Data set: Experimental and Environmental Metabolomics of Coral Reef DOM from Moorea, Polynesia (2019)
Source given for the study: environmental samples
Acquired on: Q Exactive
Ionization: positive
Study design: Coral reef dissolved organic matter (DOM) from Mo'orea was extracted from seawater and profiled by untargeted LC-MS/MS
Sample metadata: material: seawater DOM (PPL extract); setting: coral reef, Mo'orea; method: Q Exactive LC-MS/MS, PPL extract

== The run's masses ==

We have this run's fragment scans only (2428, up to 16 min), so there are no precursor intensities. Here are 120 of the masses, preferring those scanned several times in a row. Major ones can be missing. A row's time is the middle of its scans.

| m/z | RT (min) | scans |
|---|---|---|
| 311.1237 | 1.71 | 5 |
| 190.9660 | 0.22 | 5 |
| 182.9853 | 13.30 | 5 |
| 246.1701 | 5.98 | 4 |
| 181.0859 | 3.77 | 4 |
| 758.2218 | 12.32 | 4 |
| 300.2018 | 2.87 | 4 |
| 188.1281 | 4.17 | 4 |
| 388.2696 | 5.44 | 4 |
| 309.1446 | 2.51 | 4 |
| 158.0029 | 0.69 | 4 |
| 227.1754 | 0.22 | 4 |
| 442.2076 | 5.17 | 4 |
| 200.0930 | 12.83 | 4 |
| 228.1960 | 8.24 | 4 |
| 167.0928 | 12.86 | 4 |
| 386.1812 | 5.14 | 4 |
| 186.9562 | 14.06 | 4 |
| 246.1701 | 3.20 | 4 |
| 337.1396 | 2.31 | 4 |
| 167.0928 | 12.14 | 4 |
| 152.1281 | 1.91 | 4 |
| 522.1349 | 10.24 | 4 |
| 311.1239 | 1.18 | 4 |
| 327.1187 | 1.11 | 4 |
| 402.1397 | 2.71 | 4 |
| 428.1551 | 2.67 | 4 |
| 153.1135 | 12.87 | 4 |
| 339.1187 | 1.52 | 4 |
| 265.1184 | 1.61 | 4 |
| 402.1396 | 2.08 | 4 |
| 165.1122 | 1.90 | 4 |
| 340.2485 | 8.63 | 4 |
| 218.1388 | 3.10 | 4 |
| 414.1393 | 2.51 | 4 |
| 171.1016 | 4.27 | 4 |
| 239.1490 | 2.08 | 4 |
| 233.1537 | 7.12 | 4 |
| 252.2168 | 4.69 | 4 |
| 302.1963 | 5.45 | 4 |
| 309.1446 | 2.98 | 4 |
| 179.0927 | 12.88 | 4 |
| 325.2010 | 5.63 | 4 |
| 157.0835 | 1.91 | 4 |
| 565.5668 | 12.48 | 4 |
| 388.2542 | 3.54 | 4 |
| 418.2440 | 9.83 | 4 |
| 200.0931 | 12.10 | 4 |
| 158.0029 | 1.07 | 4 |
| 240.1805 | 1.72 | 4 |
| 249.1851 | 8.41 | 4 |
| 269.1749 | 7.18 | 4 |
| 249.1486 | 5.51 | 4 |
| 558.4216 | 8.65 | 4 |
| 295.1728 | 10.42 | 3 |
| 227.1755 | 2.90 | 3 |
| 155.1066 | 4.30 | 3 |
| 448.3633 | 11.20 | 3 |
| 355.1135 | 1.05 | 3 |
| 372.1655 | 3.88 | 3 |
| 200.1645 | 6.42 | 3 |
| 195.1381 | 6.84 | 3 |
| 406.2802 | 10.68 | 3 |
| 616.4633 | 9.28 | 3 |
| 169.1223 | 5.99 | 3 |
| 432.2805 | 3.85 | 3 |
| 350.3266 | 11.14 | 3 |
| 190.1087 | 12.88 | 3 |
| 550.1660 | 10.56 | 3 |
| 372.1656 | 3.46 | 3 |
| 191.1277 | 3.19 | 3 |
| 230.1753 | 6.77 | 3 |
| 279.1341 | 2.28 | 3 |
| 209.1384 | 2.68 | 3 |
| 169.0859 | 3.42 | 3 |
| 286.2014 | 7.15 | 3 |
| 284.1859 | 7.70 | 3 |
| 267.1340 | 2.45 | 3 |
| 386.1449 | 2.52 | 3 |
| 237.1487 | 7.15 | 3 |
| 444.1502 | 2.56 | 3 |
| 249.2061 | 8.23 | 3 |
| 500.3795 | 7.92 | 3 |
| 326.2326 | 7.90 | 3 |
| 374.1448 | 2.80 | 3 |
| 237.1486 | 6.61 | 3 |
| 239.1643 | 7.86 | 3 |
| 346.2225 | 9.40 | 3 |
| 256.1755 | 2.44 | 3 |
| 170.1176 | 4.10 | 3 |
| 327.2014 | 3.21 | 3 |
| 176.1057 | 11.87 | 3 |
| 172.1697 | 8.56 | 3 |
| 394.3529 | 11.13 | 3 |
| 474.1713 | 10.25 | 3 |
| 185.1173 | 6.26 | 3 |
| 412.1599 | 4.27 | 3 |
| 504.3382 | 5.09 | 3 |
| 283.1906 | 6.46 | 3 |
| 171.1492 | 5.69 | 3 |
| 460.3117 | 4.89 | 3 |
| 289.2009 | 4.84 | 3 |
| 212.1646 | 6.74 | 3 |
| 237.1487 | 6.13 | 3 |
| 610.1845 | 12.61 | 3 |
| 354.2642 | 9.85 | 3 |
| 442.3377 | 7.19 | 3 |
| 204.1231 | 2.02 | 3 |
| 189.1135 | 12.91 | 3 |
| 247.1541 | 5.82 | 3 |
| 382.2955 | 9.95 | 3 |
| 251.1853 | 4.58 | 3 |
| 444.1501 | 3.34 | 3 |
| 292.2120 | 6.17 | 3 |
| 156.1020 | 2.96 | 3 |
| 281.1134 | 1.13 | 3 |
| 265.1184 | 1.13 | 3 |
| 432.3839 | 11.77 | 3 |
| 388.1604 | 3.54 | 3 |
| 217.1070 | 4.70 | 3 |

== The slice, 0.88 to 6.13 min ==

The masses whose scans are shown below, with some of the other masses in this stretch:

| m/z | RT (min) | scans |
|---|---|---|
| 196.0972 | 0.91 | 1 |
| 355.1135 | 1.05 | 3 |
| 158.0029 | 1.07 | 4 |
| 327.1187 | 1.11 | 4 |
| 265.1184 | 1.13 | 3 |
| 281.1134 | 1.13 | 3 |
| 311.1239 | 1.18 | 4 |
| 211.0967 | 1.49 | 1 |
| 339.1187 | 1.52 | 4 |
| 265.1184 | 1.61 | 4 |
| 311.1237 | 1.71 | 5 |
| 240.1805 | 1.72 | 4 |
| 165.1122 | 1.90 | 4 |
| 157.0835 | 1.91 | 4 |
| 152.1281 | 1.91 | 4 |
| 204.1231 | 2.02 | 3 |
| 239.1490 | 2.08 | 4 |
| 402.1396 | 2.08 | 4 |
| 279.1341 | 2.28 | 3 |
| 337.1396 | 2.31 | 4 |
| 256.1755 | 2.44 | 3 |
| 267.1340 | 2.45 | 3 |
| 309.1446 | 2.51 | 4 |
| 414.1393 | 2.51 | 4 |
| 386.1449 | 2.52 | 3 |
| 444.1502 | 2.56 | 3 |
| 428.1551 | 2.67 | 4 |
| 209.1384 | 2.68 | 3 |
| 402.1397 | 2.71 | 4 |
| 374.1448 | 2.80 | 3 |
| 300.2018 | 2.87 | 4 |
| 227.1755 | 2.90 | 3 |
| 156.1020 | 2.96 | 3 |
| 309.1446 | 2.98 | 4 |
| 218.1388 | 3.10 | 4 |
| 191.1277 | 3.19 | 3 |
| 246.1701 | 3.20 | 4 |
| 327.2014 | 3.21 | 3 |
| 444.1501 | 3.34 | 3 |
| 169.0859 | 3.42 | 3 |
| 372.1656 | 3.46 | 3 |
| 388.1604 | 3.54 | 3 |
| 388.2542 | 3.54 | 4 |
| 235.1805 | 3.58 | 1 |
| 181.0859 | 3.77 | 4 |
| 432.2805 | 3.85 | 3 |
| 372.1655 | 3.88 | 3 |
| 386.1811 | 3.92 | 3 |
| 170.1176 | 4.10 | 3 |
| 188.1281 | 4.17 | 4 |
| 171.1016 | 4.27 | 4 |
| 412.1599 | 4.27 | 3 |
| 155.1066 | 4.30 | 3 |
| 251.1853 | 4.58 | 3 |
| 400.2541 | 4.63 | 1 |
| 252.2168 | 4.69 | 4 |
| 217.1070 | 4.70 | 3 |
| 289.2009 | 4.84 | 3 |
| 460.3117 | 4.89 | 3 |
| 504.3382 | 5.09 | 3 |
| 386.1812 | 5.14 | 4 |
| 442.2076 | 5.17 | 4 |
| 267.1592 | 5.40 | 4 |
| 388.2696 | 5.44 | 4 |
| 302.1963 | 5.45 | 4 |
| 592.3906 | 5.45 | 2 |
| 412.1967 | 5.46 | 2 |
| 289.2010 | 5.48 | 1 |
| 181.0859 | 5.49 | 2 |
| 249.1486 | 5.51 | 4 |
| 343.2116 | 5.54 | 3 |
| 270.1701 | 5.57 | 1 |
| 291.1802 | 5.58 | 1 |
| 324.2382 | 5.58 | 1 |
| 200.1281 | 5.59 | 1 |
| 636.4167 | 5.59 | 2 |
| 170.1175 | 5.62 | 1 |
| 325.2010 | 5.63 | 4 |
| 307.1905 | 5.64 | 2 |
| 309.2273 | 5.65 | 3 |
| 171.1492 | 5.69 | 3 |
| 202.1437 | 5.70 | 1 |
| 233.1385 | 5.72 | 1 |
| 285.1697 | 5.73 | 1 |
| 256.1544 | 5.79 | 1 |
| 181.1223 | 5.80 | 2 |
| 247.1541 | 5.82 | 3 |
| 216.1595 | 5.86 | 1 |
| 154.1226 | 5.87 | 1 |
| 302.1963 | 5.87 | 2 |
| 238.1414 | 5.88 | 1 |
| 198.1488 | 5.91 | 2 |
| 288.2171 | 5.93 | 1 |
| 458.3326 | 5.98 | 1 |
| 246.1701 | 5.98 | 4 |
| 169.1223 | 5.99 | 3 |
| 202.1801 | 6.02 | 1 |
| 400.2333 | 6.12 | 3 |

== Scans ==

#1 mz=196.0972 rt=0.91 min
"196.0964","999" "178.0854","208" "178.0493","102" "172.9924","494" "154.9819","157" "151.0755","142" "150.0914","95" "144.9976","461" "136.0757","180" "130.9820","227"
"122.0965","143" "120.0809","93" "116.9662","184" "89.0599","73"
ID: Best ion formula, uncertain: C10H14NO3+.

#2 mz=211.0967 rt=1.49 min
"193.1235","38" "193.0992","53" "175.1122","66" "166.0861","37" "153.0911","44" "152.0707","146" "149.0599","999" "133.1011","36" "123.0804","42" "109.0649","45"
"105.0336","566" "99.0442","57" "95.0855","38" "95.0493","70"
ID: Tentatively 2-(2-Hydroxyethoxy)ethyl benzoate, O=C(OCCOCCO)c1ccccc1 or a related isomer (C11H14O4, [M+H]+). (p = 0.52).
Candidates for C11H14O4 [M+H]+, with the chance of each:
  34% 2-(2-Hydroxyethoxy)ethyl benzoate, O=C(OCCOCCO)c1ccccc1
  66% other
Assigned peaks:
  153.0911 C9H13O2+
  149.0599 C9H9O2+
  123.0804 C8H11O+
  109.0649 C7H9O+
  105.0336 C7H5O+
  99.0442 C5H7O2+
  95.0493 C6H7O+

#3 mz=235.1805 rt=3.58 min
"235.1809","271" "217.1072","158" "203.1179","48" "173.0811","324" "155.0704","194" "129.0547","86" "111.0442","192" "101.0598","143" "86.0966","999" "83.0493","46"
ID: Likely formula C14H22N2O ([M+H]+, ion C14H23N2O+).

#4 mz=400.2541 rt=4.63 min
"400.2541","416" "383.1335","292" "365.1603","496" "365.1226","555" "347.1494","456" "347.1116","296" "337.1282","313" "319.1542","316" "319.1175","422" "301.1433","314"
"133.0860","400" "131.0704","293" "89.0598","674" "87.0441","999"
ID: Likely formula C17H34O9 ([M+NH4]+, ion C17H38NO9+). Some main peaks are unassigned, so the spectrum may be mixed.

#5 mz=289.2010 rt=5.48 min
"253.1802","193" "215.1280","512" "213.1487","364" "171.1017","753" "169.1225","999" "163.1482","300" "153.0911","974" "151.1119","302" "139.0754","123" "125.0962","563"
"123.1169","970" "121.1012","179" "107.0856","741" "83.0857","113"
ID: Likely formula C15H28O5 ([M+H]+, ion C15H29O5+). (p = 0.91).
Assigned peaks:
  253.1802 C15H25O3+
  215.1280 C11H19O4+
  213.1487 C12H21O3+
  171.1017 C9H15O3+
  169.1225 C10H17O2+
  163.1482 C12H19+
  153.0911 C9H13O2+
  151.1119 C10H15O+
  139.0754 C8H11O2+
  125.0962 C8H13O+
  123.1169 C9H15+
  121.1012 C9H13+
  107.0856 C8H11+
  83.0857 C6H11+

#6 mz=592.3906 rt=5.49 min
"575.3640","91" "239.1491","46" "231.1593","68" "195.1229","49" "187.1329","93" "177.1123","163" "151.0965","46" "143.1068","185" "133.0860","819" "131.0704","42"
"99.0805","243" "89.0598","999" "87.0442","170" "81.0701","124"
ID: Likely formula C26H54O13 ([M+NH4]+, ion C26H58NO13+). (p = 0.99).
Assigned peaks:
  575.3640 C26H55O13+
  239.1491 C10H23O6+
  231.1593 C12H23O4+
  195.1229 C8H19O5+
  187.1329 C10H19O3+
  177.1123 C8H17O4+
  151.0965 C6H15O4+
  143.1068 C8H15O2+
  133.0860 C6H13O3+
  131.0704 C6H11O3+
  99.0805 C6H11O+
  89.0598 C4H9O2+
  87.0442 C4H7O2+
  81.0701 C6H9+

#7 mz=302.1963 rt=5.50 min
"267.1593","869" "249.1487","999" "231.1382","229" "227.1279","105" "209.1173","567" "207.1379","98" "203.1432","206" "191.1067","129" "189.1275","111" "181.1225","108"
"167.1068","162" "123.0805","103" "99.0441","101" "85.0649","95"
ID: Composition C15H28NO5+; not identified further. (p = 1.00).
Assigned peaks:
  267.1593 C15H23O4+
  249.1487 C15H21O3+
  231.1382 C15H19O2+
  227.1279 C12H19O4+
  209.1173 C12H17O3+
  207.1379 C13H19O2+
  203.1432 C14H19O+
  191.1067 C12H15O2+
  189.1275 C13H17O+
  181.1225 C11H17O2+
  167.1068 C10H15O2+
  123.0805 C8H11O+
  99.0441 C5H7O2+
  85.0649 C5H9O+

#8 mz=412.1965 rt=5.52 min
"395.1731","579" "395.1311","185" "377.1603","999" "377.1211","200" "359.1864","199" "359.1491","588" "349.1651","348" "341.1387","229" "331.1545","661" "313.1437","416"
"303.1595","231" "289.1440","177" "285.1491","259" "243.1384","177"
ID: Likely formula C20H26O8 ([M+NH4]+, ion C20H30NO8+). (p = 0.98).
Assigned peaks:
  377.1603 C20H25O7+
  359.1491 C20H23O6+
  349.1651 C19H25O6+
  341.1387 C20H21O5+
  331.1545 C19H23O5+
  313.1437 C19H21O4+
  303.1595 C18H23O4+
  289.1440 C17H21O4+
  285.1491 C18H21O3+
  243.1384 C16H19O2+

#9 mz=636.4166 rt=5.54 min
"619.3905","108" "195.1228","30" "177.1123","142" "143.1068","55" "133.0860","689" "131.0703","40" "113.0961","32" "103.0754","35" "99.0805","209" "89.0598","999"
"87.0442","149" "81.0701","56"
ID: Likely formula C28H58O14 ([M+NH4]+, ion C28H62NO14+). (p = 0.99).
Assigned peaks:
  619.3905 C28H59O14+
  177.1123 C8H17O4+
  143.1068 C8H15O2+
  133.0860 C6H13O3+
  131.0703 C6H11O3+
  99.0805 C6H11O+
  89.0598 C4H9O2+
  87.0442 C4H7O2+
  81.0701 C6H9+

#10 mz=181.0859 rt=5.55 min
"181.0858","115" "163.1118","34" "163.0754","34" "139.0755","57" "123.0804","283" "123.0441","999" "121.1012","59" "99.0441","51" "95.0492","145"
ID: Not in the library, but it fragments like Vanillin (COc1cc(C=O)ccc1O) offset by +28.0313 = +C2H4. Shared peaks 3, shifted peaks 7. So [M+H]+ of C10H12O3. The formula is firmer than the structure.
Assigned peaks:
  181.0858 C10H13O3+ (precursor)
  163.0754 C10H11O2+
  139.0755 C8H11O2+
  123.0804 C8H11O+
  123.0441 C7H7O2+
  99.0441 C5H7O2+
  95.0492 C6H7O+

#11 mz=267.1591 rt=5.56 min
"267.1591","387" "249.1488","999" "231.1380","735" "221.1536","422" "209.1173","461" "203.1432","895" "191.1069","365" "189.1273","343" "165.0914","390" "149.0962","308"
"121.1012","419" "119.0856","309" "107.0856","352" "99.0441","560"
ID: Composition C15H23O4+; not identified further. (p = 1.00).
Assigned peaks:
  267.1591 C15H23O4+ (precursor)
  249.1488 C15H21O3+
  231.1380 C15H19O2+
  221.1536 C14H21O2+
  209.1173 C12H17O3+
  203.1432 C14H19O+
  191.1069 C12H15O2+
  189.1273 C13H17O+
  165.0914 C10H13O2+
  149.0962 C10H13O+
  121.1012 C9H13+
  119.0856 C9H11+
  107.0856 C8H11+
  99.0441 C5H7O2+

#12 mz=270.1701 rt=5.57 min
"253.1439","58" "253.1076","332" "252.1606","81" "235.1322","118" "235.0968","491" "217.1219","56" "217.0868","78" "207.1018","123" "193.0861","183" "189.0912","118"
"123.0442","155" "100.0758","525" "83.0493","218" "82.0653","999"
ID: Composition C14H24NO4+; not identified further. (p = 0.98).
Assigned peaks:
  253.1439 C14H21O4+
  235.1322 C14H19O3+
  217.1219 C14H17O2+
  207.1018 C12H15O3+
  193.0861 C11H13O3+
  189.0912 C12H13O2+
  123.0442 C7H7O2+
  100.0758 C5H10NO+
  83.0493 C5H7O+
  82.0653 C5H8N+

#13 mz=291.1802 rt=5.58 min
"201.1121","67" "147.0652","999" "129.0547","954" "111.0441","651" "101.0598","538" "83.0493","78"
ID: Likely formula C14H26O6 ([M+H]+, ion C14H27O6+). (p = 0.99). Likely class: Fatty Acyls.
Assigned peaks:
  201.1121 C10H17O4+
  147.0652 C6H11O4+
  129.0547 C6H9O3+
  111.0441 C6H7O2+
  101.0598 C5H9O2+
  83.0493 C5H7O+

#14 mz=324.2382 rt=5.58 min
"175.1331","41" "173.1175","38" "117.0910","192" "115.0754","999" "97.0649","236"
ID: Likely formula C15H30O6 ([M+NH4]+, ion C15H34NO6+). (p = 1.00).
Assigned peaks:
  175.1331 C9H19O3+
  117.0910 C6H13O2+
  115.0754 C6H11O2+
  97.0649 C6H9O+

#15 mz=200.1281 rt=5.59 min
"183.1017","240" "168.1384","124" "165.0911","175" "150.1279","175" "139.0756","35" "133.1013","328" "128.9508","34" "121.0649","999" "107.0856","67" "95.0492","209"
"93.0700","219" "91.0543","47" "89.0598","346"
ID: Composition C10H18NO3+; not identified further. (p = 1.00).
Assigned peaks:
  183.1017 C10H15O3+
  165.0911 C10H13O2+
  121.0649 C8H9O+
  107.0856 C8H11+
  95.0492 C6H7O+
  93.0700 C7H9+
  91.0543 C7H7+
  89.0598 C4H9O2+

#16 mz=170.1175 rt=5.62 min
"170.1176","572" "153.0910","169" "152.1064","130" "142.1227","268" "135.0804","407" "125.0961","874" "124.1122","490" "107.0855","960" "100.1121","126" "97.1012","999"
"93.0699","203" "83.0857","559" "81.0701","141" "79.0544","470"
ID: Composition C9H16NO2+; not identified further. (p = 1.00).
Candidates for C9H17NO3 [M+H-H2O]+, with the chance of each:
  10% 9-amino-9-oxononanoic acid, NC(=O)CCCCCCCC(=O)O
  90% other
Assigned peaks:
  170.1176 C9H16NO2+ (precursor)
  153.0910 C9H13O2+
  152.1064 C9H14NO+
  142.1227 C8H16NO+
  135.0804 C9H11O+
  125.0961 C8H13O+
  124.1122 C8H14N+
  107.0855 C8H11+
  100.1121 C6H14N+
  97.1012 C7H13+
  93.0699 C7H9+
  83.0857 C6H11+
  81.0701 C6H9+
  79.0544 C6H7+

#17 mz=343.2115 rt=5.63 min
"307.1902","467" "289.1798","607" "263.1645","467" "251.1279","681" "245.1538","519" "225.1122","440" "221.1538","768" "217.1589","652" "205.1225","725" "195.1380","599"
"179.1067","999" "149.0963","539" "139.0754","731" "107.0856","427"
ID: Likely formula C18H30O6 ([M+H]+, ion C18H31O6+). (p = 0.91).
Assigned peaks:
  307.1902 C18H27O4+
  289.1798 C18H25O3+
  263.1645 C16H23O3+
  245.1538 C16H21O2+
  225.1122 C12H17O4+
  221.1538 C14H21O2+
  217.1589 C15H21O+
  195.1380 C12H19O2+
  179.1067 C11H15O2+
  149.0963 C10H13O+
  139.0754 C8H11O2+
  107.0856 C8H11+

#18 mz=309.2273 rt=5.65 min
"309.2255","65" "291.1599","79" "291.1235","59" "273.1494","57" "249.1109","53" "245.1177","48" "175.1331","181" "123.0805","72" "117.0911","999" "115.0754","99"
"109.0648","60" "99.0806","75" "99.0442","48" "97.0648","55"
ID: Likely formula C15H32O6 ([M+H]+, ion C15H33O6+). (p = 0.98).
Assigned peaks:
  309.2255 C15H33O6+ (precursor)
  175.1331 C9H19O3+
  123.0805 C8H11O+
  117.0911 C6H13O2+
  115.0754 C6H11O2+
  109.0648 C7H9O+
  99.0806 C6H11O+
  99.0442 C5H7O2+
  97.0648 C6H9O+

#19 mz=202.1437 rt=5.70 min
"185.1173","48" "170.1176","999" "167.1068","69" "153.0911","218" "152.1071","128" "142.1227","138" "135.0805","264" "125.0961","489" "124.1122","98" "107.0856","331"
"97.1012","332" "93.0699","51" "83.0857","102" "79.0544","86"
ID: Composition C10H20NO3+; not identified further. (p = 1.00).
Assigned peaks:
  185.1173 C10H17O3+
  170.1176 C9H16NO2+
  167.1068 C10H15O2+
  153.0911 C9H13O2+
  152.1071 C9H14NO+
  142.1227 C8H16NO+
  135.0805 C9H11O+
  125.0961 C8H13O+
  124.1122 C8H14N+
  107.0856 C8H11+
  97.1012 C7H13+
  93.0699 C7H9+
  83.0857 C6H11+
  79.0544 C6H7+

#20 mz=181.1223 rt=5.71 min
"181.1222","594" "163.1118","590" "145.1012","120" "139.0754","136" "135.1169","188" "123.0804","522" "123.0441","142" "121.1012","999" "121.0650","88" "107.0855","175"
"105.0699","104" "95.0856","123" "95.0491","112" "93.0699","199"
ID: Composition C11H17O2+; not identified further. (p = 1.00).
Assigned peaks:
  181.1222 C11H17O2+ (precursor)
  163.1118 C11H15O+
  145.1012 C11H13+
  139.0754 C8H11O2+
  135.1169 C10H15+
  123.0804 C8H11O+
  123.0441 C7H7O2+
  121.1012 C9H13+
  121.0650 C8H9O+
  107.0855 C8H11+
  105.0699 C8H9+
  95.0856 C7H11+
  95.0491 C6H7O+
  93.0699 C7H9+

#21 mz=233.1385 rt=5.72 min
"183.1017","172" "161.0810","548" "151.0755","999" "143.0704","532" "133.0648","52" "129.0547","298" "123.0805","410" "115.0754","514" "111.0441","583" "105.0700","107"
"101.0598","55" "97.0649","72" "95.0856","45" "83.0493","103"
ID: Likely formula C11H20O5 ([M+H]+, ion C11H21O5+). (p = 0.99).
Candidates for C11H20O5 [M+H]+, with the chance of each:
  15% 6-O-(4-hydroxybutyl) 1-O-methyl hexanedioate, COC(=O)CCCCC(=O)OCCCCO
  9% 7-(4-hydroxybutoxy)-7-oxoheptanoic acid, O=C(O)CCCCCC(=O)OCCCCO
  4% 7-(3-hydroxybutoxy)-7-oxoheptanoic acid, CC(O)CCOC(=O)CCCCCC(=O)O
  72% other
Assigned peaks:
  183.1017 C10H15O3+
  161.0810 C7H13O4+
  151.0755 C9H11O2+
  143.0704 C7H11O3+
  133.0648 C9H9O+
  129.0547 C6H9O3+
  123.0805 C8H11O+
  115.0754 C6H11O2+
  111.0441 C6H7O2+
  105.0700 C8H9+
  101.0598 C5H9O2+
  97.0649 C6H9O+
  95.0856 C7H11+
  83.0493 C5H7O+

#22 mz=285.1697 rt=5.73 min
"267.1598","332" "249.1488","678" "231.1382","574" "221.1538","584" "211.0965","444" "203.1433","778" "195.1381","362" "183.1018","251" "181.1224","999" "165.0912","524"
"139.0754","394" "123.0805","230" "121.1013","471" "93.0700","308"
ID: Composition C15H25O5+; not identified further. (p = 1.00).
Assigned peaks:
  267.1598 C15H23O4+
  249.1488 C15H21O3+
  231.1382 C15H19O2+
  221.1538 C14H21O2+
  211.0965 C11H15O4+
  203.1433 C14H19O+
  195.1381 C12H19O2+
  183.1018 C10H15O3+
  181.1224 C11H17O2+
  165.0912 C10H13O2+
  139.0754 C8H11O2+
  123.0805 C8H11O+
  121.1013 C9H13+
  93.0700 C7H9+

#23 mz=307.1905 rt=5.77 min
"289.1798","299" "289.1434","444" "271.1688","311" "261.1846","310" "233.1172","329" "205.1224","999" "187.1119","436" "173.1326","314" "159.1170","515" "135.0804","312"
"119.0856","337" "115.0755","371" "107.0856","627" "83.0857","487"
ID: Composition C18H27O4+; not identified further. (p = 1.00).
Assigned peaks:
  289.1798 C18H25O3+
  271.1688 C18H23O2+
  261.1846 C17H25O2+
  233.1172 C14H17O3+
  205.1224 C13H17O2+
  187.1119 C13H15O+
  173.1326 C13H17+
  159.1170 C12H15+
  135.0804 C9H11O+
  119.0856 C9H11+
  115.0755 C6H11O2+
  107.0856 C8H11+
  83.0857 C6H11+

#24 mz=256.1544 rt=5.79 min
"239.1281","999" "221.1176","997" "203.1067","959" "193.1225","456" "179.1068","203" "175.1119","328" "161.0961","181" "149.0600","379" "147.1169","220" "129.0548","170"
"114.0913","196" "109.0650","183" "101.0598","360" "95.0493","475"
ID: Composition C13H22NO4+; not identified further. (p = 1.00).
Assigned peaks:
  239.1281 C13H19O4+
  221.1176 C13H17O3+
  203.1067 C13H15O2+
  193.1225 C12H17O2+
  179.1068 C11H15O2+
  175.1119 C12H15O+
  161.0961 C11H13O+
  147.1169 C11H15+
  129.0548 C6H9O3+
  109.0650 C7H9O+
  101.0598 C5H9O2+
  95.0493 C6H7O+

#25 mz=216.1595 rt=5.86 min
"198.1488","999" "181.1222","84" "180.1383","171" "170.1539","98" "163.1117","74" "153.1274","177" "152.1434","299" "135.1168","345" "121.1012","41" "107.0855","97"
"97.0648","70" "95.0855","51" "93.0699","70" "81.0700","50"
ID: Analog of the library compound (CCCC(C)CC(CN)CC(=O)O); mass difference +27.9949, +CO. (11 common, 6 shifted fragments) Ion C11H22NO3+, neutral C11H21NO3. The formula is firmer than the structure.
Assigned peaks:
  198.1488 C11H20NO2+
  181.1222 C11H17O2+
  180.1383 C11H18NO+
  170.1539 C10H20NO+
  163.1117 C11H15O+
  153.1274 C10H17O+
  152.1434 C10H18N+
  135.1168 C10H15+
  107.0855 C8H11+
  97.0648 C6H9O+
  95.0855 C7H11+
  93.0699 C7H9+
  81.0700 C6H9+

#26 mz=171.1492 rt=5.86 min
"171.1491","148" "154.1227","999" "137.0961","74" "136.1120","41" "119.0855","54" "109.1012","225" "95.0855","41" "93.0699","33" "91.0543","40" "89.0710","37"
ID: Likely formula C9H18N2O ([M+H]+, ion C9H19N2O+). (p = 0.73).
Candidates for C9H18N2O [M+H]+, with the chance of each:
  18% 2-[1-(aminomethyl)cyclohexyl]acetamide, NCC1(CC(N)=O)CCCCC1
  3% 7-(3-aminopropyl)azepan-2-one, NCCCC1CCCCC(=O)N1
  79% other
Assigned peaks:
  171.1491 C9H19N2O+ (precursor)
  154.1227 C9H16NO+
  136.1120 C9H14N+
  109.1012 C8H13+
  95.0855 C7H11+

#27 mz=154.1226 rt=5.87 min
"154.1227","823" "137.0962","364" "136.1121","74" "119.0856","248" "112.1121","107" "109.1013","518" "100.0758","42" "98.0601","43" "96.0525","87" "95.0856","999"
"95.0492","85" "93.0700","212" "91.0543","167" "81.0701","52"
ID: Composition C9H16NO+; not identified further. (p = 1.00).
Assigned peaks:
  154.1227 C9H16NO+ (precursor)
  137.0962 C9H13O+
  136.1121 C9H14N+
  119.0856 C9H11+
  112.1121 C7H14N+
  109.1013 C8H13+
  100.0758 C5H10NO+
  98.0601 C5H8NO+
  95.0856 C7H11+
  95.0492 C6H7O+
  93.0700 C7H9+
  91.0543 C7H7+
  81.0701 C6H9+

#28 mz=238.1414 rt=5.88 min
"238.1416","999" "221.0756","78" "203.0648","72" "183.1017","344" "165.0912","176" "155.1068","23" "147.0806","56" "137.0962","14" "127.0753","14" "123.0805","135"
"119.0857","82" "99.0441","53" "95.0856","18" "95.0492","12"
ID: Composition C11H21NNaO3+; not identified further. This ion alone may not settle the call. (p = 0.95).
Assigned peaks:
  238.1416 C11H21NNaO3+ (precursor)
  183.1017 C10H15O3+
  165.0912 C10H13O2+
  155.1068 C9H15O2+
  147.0806 C10H11O+
  123.0805 C8H11O+
  119.0857 C9H11+
  99.0441 C5H7O2+
  95.0856 C7H11+

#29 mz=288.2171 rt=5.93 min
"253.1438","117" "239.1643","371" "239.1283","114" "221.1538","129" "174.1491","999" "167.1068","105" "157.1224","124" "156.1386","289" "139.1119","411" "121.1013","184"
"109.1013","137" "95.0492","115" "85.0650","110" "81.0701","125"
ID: Composition C15H30NO4+; not identified further. (p = 0.99).
Assigned peaks:
  239.1643 C14H23O3+
  221.1538 C14H21O2+
  174.1491 C9H20NO2+
  157.1224 C9H17O2+
  156.1386 C9H18NO+
  139.1119 C9H15O+
  121.1013 C9H13+
  109.1013 C8H13+
  95.0492 C6H7O+
  85.0650 C5H9O+
  81.0701 C6H9+

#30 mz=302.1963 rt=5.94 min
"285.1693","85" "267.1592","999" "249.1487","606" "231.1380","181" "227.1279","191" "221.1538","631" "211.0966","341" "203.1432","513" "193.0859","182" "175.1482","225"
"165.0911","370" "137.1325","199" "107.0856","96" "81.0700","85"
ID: Likely formula C15H24O5 ([M+NH4]+, ion C15H28NO5+). (p = 0.97).
Assigned peaks:
  285.1693 C15H25O5+
  267.1592 C15H23O4+
  249.1487 C15H21O3+
  231.1380 C15H19O2+
  227.1279 C12H19O4+
  221.1538 C14H21O2+
  203.1432 C14H19O+
  175.1482 C13H19+
  165.0911 C10H13O2+
  137.1325 C10H17+
  107.0856 C8H11+
  81.0700 C6H9+

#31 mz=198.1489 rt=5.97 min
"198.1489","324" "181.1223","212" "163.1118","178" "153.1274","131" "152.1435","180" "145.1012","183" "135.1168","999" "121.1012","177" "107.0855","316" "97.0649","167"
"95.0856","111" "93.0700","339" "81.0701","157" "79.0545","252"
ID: Composition C11H20NO2+; not identified further. (p = 1.00).
Assigned peaks:
  198.1489 C11H20NO2+ (precursor)
  181.1223 C11H17O2+
  163.1118 C11H15O+
  153.1274 C10H17O+
  152.1435 C10H18N+
  145.1012 C11H13+
  135.1168 C10H15+
  121.1012 C9H13+
  107.0855 C8H11+
  97.0649 C6H9O+
  95.0856 C7H11+
  93.0700 C7H9+
  81.0701 C6H9+
  79.0545 C6H7+

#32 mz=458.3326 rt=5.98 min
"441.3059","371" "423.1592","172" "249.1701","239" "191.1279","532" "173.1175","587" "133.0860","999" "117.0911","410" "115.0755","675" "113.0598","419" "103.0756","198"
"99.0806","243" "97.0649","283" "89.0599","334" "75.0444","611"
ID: Likely formula C21H44O9 ([M+NH4]+, ion C21H48NO9+). (p = 0.99).
Assigned peaks:
  441.3059 C21H45O9+
  249.1701 C12H25O5+
  191.1279 C9H19O4+
  173.1175 C9H17O3+
  133.0860 C6H13O3+
  117.0911 C6H13O2+
  115.0755 C6H11O2+
  113.0598 C6H9O2+
  103.0756 C5H11O2+
  99.0806 C6H11O+
  97.0649 C6H9O+
  89.0599 C4H9O2+
  75.0444 C3H7O2+

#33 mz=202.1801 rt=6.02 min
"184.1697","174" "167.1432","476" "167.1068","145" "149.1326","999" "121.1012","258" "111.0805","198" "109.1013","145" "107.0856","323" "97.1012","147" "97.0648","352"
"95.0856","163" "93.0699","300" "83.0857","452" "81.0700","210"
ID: Composition C11H24NO2+; not identified further. (p = 1.00).
Assigned peaks:
  184.1697 C11H22NO+
  167.1432 C11H19O+
  149.1326 C11H17+
  121.1012 C9H13+
  111.0805 C7H11O+
  109.1013 C8H13+
  107.0856 C8H11+
  97.1012 C7H13+
  97.0648 C6H9O+
  95.0856 C7H11+
  93.0699 C7H9+
  83.0857 C6H11+
  81.0700 C6H9+

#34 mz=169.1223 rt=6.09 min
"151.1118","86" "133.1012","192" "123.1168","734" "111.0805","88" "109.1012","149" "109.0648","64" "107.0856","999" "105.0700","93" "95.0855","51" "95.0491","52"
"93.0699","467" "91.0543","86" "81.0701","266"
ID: Likely formula C10H16O2 ([M+H]+, ion C10H17O2+). (p = 0.95).
Assigned peaks:
  151.1118 C10H15O+
  133.1012 C10H13+
  123.1168 C9H15+
  111.0805 C7H11O+
  109.1012 C8H13+
  109.0648 C7H9O+
  107.0856 C8H11+
  105.0700 C8H9+
  95.0855 C7H11+
  95.0491 C6H7O+
  93.0699 C7H9+
  91.0543 C7H7+
  81.0701 C6H9+

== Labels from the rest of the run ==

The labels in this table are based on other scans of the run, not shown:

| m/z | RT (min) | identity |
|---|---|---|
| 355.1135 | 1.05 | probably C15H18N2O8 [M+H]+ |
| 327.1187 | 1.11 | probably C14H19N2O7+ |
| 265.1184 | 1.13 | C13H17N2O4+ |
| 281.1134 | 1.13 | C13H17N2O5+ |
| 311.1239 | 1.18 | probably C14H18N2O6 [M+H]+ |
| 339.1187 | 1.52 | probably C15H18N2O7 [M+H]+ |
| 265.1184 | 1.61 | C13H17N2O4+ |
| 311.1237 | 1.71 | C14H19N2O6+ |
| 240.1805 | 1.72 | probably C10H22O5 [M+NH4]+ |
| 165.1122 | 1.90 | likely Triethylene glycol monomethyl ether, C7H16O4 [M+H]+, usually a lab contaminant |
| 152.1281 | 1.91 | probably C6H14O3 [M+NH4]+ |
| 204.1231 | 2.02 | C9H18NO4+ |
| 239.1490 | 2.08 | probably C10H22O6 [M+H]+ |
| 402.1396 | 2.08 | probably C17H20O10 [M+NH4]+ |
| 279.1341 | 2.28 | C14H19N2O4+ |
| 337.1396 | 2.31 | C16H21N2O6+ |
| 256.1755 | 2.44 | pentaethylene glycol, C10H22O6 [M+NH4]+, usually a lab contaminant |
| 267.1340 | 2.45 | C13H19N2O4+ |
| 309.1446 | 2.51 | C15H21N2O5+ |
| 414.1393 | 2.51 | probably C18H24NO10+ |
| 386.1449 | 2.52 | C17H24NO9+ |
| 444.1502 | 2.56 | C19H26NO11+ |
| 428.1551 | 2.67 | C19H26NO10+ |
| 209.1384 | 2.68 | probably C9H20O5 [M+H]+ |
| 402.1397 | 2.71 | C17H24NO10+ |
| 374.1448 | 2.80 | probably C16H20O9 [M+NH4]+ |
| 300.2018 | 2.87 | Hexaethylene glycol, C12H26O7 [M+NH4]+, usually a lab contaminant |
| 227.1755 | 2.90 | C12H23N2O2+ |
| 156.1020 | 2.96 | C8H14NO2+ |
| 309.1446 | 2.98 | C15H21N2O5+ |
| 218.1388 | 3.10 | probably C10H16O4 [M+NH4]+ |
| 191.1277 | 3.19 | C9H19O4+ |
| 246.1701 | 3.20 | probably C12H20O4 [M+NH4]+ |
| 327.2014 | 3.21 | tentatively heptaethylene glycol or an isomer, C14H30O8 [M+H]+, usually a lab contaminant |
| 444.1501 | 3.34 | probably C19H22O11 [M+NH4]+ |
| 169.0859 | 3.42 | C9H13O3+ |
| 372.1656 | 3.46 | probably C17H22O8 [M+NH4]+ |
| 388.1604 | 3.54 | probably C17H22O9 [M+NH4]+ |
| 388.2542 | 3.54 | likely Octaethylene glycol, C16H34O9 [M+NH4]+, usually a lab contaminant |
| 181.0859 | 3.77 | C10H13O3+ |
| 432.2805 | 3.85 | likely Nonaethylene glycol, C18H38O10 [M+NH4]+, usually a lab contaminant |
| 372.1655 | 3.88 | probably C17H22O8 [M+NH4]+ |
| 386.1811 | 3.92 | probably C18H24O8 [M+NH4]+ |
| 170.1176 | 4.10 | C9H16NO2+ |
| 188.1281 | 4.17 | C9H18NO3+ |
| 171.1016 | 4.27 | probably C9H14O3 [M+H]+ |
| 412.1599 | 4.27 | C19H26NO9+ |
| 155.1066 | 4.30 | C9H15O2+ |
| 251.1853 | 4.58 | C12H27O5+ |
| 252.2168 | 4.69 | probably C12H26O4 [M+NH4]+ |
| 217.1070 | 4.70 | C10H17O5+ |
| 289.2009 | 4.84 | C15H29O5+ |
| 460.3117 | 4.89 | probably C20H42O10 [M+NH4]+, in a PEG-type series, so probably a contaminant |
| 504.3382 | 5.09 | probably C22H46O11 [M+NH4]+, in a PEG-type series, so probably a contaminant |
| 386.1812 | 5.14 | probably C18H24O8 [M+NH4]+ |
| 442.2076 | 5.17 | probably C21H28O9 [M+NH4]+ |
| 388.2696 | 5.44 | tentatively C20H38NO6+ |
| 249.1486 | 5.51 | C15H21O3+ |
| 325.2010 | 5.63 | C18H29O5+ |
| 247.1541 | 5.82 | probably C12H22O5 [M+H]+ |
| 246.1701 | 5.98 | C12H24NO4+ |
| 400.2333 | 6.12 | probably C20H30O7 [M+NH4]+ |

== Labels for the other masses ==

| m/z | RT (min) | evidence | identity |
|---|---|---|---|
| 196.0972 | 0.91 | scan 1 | tentatively C10H14NO3+ |
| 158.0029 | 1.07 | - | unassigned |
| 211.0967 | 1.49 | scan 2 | tentatively 2-(2-Hydroxyethoxy)ethyl benzoate or an isomer, C11H14O4 [M+H]+, usually a lab contaminant |
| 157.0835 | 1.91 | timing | probably [M+Na]+ of the molecule that gives 152.1281 (C6H14O3) |
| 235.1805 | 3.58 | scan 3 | probably C14H22N2O [M+H]+ |
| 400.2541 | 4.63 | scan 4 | probably C17H34O9 [M+NH4]+ (the spectrum may be mixed) |
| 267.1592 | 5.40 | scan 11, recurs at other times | C15H23O4+ (perhaps background, or a peak's tail) |
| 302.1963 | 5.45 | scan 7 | C15H28NO5+ |
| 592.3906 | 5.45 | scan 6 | probably C26H54O13 [M+NH4]+, in a PEG-type series, so probably a contaminant |
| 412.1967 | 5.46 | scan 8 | probably C20H26O8 [M+NH4]+ |
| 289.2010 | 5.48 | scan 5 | probably C15H28O5 [M+H]+ |
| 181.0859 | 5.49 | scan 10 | probably C10H12O3 [M+H]+ |
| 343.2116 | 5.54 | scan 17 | probably C18H30O6 [M+H]+ |
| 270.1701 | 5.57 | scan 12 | C14H24NO4+ |
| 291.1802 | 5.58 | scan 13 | probably C14H26O6 [M+H]+ |
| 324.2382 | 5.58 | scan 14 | probably C15H30O6 [M+NH4]+ |
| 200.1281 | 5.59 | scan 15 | C10H18NO3+ |
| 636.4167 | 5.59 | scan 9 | probably C28H58O14 [M+NH4]+, in a PEG-type series, so probably a contaminant |
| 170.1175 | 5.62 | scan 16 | C9H16NO2+ |
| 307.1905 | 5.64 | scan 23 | C18H27O4+ |
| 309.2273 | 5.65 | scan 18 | probably C15H32O6 [M+H]+ |
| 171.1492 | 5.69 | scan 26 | probably C9H18N2O [M+H]+ |
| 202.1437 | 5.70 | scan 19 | C10H20NO3+ |
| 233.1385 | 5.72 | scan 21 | probably C11H20O5 [M+H]+ |
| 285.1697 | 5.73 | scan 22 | C15H25O5+ |
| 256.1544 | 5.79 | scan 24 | C13H22NO4+ |
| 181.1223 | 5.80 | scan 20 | C11H17O2+ |
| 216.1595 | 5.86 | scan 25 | C11H22NO3+ |
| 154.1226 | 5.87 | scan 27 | C9H16NO+ |
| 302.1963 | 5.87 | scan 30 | probably C15H24O5 [M+NH4]+ |
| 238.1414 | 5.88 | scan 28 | probably C11H21NNaO3+ |
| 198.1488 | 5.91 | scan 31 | C11H20NO2+ |
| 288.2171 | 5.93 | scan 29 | C15H30NO4+ |
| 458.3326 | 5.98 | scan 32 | probably C21H44O9 [M+NH4]+ |
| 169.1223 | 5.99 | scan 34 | probably C10H16O2 [M+H]+ |
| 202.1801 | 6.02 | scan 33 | C11H24NO2+ |

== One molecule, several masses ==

- At 1.91 min, 2 masses probably come from one molecule, C6H14O3: 152.1281 [M+NH4]+ and 157.0835 [M+Na]+.